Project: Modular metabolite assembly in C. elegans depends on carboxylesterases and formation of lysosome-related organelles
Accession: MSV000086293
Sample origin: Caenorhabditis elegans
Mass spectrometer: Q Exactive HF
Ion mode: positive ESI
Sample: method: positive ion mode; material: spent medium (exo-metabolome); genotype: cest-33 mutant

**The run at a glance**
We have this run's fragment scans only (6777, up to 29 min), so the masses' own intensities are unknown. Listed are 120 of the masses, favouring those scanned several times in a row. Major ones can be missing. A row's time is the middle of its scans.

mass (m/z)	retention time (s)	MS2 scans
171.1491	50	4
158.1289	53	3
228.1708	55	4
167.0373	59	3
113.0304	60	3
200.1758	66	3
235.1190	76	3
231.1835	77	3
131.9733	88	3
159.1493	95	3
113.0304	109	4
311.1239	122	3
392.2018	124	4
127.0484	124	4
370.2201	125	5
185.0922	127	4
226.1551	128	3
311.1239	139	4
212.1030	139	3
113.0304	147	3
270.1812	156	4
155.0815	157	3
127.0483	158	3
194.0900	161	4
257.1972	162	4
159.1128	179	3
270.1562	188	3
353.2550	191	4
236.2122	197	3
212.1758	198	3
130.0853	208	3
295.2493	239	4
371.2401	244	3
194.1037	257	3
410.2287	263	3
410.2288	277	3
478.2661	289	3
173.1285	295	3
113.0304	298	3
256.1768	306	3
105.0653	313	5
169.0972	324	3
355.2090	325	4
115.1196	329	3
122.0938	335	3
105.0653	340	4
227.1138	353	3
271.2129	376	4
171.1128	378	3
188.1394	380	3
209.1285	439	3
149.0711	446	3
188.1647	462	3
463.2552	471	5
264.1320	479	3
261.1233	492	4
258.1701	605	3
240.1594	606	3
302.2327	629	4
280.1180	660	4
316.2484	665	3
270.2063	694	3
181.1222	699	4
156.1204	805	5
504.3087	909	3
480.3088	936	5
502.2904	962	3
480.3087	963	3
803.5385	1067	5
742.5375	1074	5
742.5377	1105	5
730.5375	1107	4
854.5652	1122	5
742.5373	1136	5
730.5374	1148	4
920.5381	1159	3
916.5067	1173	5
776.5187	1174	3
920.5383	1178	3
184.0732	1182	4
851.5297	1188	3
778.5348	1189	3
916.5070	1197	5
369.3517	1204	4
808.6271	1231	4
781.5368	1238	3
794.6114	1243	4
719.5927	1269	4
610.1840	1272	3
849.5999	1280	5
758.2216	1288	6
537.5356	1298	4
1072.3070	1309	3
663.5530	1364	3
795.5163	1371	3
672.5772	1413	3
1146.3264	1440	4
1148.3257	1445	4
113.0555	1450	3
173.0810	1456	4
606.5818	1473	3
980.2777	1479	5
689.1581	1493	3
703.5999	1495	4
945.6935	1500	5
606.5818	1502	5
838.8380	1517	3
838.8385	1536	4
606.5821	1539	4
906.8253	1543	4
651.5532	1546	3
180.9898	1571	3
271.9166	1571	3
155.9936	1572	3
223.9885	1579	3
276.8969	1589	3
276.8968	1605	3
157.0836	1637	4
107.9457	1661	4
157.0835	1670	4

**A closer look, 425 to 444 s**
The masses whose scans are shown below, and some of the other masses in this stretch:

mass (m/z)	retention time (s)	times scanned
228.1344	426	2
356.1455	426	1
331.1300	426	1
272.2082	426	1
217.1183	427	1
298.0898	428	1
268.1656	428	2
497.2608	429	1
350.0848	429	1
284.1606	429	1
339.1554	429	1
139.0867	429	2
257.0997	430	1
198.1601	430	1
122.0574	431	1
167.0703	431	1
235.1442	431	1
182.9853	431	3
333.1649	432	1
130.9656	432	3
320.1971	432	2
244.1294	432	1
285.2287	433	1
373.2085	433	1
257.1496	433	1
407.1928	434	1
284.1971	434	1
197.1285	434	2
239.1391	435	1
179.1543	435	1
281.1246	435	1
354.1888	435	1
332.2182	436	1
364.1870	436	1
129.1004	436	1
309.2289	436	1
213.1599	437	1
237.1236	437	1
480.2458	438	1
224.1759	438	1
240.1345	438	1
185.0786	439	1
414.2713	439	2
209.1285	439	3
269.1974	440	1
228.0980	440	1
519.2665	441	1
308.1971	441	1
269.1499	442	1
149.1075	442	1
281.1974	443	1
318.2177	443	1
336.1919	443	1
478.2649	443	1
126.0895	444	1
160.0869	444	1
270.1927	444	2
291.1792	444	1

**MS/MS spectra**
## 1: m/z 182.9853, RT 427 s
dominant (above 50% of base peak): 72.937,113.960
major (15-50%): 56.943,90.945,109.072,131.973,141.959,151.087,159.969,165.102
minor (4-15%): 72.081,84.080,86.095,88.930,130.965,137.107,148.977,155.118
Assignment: Reads as inorganic or metal-containing ion.

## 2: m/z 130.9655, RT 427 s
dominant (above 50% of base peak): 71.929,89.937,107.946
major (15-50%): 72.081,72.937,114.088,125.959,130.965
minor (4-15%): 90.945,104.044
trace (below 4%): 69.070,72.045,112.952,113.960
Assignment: Reads as inorganic or metal-containing ion.

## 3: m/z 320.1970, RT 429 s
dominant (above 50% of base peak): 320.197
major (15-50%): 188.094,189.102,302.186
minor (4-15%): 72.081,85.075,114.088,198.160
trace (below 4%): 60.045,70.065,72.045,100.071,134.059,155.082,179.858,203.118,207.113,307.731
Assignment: Best ion formula, uncertain: C17H26N3O3+.
Annotated peaks:
72.045 C3H6NO+
72.081 C4H10N+
85.075 C4H9N2+
188.094 C11H12N2O+•
189.102 C11H13N2O+
198.160 C10H20N3O+
203.118 C12H15N2O+
207.113 C11H15N2O2+
320.197 C17H26N3O3+ (precursor)

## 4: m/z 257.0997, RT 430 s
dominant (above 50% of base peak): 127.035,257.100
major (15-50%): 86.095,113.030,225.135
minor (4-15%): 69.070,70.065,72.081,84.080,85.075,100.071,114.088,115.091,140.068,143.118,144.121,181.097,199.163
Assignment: Fragments with one fitting formula: 72.081 C4H10N+, 70.065 C4H8N+.

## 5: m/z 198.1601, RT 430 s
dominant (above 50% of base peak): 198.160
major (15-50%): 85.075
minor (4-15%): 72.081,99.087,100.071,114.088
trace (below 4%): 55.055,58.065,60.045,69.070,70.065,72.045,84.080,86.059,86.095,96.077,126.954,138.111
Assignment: Best ion formula, uncertain: C10H20N3O+.
Annotated peaks:
69.070 C5H9+
70.065 C4H8N+
72.045 C3H6NO+
72.081 C4H10N+
84.080 C5H10N+
85.075 C4H9N2+
86.095 C5H12N+
198.160 C10H20N3O+ (precursor)

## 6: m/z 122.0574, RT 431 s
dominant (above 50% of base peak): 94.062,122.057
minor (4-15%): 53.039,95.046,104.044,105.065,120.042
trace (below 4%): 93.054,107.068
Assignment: Neutral losses: CO to 94.062.

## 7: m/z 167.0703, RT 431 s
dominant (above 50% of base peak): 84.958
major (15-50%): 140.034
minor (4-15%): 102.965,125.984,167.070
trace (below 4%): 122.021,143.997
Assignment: Best ion formula, uncertain: C9H11O3+. The call may need more than this one scan. Some main peaks are unassigned, so the spectrum may be mixed.

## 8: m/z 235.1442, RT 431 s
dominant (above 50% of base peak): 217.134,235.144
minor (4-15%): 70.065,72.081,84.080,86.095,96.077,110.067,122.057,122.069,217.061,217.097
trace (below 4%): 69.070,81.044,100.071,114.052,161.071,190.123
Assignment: Best ion formula, uncertain: C13H19N2O2+.
Annotated peaks:
69.070 C5H9+
70.065 C4H8N+
72.081 C4H10N+
81.044 C4H5N2+
84.080 C5H10N+
86.095 C5H12N+
161.071 C9H9N2O+ loss of C4H10O
190.123 C12H16NO+ loss of CH3NO
217.134 C13H17N2O+ loss of H2O
235.144 C13H19N2O2+ (precursor)

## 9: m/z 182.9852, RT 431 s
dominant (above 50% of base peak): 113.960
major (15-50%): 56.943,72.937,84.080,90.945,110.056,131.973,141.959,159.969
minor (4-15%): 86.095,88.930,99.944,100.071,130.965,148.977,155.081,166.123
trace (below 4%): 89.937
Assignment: Reads as inorganic or metal-containing ion.

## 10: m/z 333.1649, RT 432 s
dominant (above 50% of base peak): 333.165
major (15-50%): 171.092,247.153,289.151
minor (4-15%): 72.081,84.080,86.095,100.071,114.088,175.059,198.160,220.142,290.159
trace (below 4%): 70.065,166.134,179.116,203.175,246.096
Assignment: Neutral losses: HNCO to 290.159. Fragments with one fitting formula: 72.081 C4H10N+, 70.065 C4H8N+.

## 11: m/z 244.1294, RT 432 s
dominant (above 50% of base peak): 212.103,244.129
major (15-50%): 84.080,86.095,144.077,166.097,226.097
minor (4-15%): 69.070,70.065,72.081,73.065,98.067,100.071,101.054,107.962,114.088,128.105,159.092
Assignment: Neutral losses: CH4O to 212.103. Fragments with one fitting formula: 73.065 C4H9O+, 72.081 C4H10N+, 70.065 C4H8N+, 69.070 C5H9+.

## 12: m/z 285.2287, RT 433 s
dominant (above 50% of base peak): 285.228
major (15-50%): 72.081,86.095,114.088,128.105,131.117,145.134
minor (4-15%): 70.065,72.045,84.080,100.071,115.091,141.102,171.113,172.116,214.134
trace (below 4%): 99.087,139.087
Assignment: Fragments with one fitting formula: 141.102 C7H13N2O+, 131.117 C6H15N2O+, 72.081 C4H10N+, 72.045 C3H6NO+, 70.065 C4H8N+.

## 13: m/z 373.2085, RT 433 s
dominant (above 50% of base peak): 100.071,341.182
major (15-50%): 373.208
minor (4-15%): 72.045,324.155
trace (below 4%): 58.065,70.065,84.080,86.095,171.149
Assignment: Neutral losses: CH4O to 341.182. Fragments with one fitting formula: 72.045 C3H6NO+.

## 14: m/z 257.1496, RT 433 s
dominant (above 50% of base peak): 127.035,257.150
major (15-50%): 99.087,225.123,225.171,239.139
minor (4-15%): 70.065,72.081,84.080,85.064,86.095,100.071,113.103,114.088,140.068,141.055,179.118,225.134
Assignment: Composition C12H21N2O4+; not identified further. Another ion of the same compound would help confirm this.

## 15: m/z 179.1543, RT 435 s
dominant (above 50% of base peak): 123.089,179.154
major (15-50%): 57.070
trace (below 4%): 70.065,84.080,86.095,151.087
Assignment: Best ion formula, uncertain: C11H19N2+. The call may need more than this one scan.

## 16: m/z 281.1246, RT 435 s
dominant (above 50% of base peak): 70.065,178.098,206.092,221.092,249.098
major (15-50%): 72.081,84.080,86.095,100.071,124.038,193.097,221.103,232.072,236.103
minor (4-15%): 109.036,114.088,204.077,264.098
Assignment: Ion C12H17N4O4+, likely [M+H]+ of C12H16N4O4; structure open.
Annotated peaks:
70.065 C4H8N+
72.081 C4H10N+
84.080 C5H10N+
86.095 C5H12N+
124.038 C4H4N4O+•
178.098 C9H12N3O+
193.097 C10H13N2O2+ loss of C2H4N2O2
204.077 C10H10N3O2+ loss of C2H7NO2
206.092 C10H12N3O2+ loss of C2H5NO2
221.092 C11H13N2O3+ loss of CH4N2O
221.103 C10H13N4O2+ loss of C2H4O2
232.072 C11H10N3O3+
236.103 C11H14N3O3+ loss of CH3NO
249.098 C11H13N4O3+ loss of CH4O

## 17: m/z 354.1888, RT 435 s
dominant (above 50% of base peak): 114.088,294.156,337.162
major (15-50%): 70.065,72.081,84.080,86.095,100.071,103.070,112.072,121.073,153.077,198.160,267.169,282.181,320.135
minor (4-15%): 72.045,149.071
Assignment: Neutral losses: NH3 to 337.162. Fragments with one fitting formula: 72.081 C4H10N+, 72.045 C3H6NO+, 70.065 C4H8N+.

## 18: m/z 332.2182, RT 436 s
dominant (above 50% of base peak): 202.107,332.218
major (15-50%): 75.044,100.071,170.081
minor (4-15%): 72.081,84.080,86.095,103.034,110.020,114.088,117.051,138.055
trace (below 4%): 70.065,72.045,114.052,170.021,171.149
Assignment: Fragments with one fitting formula: 75.044 C3H7O2+, 72.081 C4H10N+, 70.065 C4H8N+.

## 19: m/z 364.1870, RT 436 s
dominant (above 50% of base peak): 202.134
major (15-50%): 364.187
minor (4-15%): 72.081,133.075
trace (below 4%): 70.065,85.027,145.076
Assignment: Neutral losses: C6H10O5 to 202.134. Fragments with one fitting formula: 72.081 C4H10N+.

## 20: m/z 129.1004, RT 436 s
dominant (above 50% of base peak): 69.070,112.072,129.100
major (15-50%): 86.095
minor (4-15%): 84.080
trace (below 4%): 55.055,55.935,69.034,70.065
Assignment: Neutral losses: HNCO to 86.095.

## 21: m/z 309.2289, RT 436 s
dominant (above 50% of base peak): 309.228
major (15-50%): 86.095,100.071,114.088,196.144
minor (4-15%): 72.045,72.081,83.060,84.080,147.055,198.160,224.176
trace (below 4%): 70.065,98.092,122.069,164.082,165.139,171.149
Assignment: Fragments with one fitting formula: 83.060 C4H7N2+, 72.081 C4H10N+, 72.045 C3H6NO+, 70.065 C4H8N+.

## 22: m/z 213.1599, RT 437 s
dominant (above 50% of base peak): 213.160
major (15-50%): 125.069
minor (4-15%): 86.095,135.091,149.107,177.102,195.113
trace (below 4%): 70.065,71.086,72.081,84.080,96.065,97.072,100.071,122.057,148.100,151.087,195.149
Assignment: Best ion formula, uncertain: C11H21N2O2+.

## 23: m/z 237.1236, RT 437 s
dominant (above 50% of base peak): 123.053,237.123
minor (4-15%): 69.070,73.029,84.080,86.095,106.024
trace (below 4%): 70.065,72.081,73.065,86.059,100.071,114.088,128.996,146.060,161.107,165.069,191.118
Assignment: Best ion formula, uncertain: C12H17N2O3+.

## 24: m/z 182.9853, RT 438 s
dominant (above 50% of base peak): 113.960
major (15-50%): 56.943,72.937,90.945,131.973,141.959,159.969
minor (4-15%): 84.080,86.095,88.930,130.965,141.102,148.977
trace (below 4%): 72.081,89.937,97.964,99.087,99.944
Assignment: Reads as inorganic or metal-containing ion.

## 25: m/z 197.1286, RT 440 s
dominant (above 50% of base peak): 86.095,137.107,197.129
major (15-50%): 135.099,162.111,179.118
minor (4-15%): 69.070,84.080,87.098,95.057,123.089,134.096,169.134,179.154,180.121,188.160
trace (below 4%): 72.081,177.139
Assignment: Ion C10H17N2O2+, likely [M+H]+ of C10H16N2O2; structure open.
Annotated peaks:
69.070 C5H9+
72.081 C4H10N+
84.080 C5H10N+
86.095 C5H12N+
134.096 C9H12N+ loss of CH5NO2
137.107 C8H13N2+ loss of C2H4O2
169.134 C9H17N2O+ loss of CO
179.118 C10H15N2O+ loss of H2O
197.129 C10H17N2O2+ (precursor)

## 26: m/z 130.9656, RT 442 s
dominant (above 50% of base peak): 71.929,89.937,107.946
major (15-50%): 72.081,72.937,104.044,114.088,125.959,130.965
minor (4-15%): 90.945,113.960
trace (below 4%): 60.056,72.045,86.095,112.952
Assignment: Reads as inorganic or metal-containing ion.

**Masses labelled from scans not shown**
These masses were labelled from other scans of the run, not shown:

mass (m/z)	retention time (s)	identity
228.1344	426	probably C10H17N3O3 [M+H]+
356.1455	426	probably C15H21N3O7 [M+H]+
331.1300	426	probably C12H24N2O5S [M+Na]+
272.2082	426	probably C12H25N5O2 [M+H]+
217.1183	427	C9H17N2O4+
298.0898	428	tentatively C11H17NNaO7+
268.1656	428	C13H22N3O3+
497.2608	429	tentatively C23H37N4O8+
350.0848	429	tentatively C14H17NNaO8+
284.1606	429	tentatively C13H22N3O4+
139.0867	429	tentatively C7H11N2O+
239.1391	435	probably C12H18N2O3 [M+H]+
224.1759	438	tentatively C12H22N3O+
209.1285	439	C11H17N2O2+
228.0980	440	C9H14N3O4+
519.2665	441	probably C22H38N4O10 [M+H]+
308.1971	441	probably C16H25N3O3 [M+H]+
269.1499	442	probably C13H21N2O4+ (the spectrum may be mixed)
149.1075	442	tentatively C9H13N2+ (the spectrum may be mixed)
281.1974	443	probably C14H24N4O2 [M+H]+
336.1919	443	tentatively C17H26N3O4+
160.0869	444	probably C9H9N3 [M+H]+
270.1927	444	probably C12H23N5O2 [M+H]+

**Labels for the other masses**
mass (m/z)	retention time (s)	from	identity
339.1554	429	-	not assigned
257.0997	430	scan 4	not assigned
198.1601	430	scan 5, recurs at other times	tentatively C10H20N3O+ (perhaps background, or a peak's tail)
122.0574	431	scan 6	not assigned
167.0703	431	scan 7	tentatively C9H11O3+ (the spectrum may be mixed)
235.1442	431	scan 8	tentatively C13H19N2O2+
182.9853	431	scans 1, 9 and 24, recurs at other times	probably an inorganic or metal-containing ion (perhaps background, or a peak's tail)
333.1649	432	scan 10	not assigned
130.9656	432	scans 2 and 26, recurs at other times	probably an inorganic or metal-containing ion (perhaps background, or a peak's tail)
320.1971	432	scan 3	tentatively C17H26N3O3+
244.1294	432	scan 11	not assigned
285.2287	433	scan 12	not assigned
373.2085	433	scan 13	not assigned
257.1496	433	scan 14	probably C12H21N2O4+
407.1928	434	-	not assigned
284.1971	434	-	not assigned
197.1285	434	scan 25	probably C10H16N2O2 [M+H]+
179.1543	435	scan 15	tentatively C11H19N2+
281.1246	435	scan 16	probably C12H16N4O4 [M+H]+
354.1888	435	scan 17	not assigned
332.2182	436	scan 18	not assigned
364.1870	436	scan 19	not assigned
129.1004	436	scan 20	not assigned
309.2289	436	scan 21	not assigned
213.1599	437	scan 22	tentatively C11H21N2O2+
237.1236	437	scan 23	tentatively C12H17N2O3+
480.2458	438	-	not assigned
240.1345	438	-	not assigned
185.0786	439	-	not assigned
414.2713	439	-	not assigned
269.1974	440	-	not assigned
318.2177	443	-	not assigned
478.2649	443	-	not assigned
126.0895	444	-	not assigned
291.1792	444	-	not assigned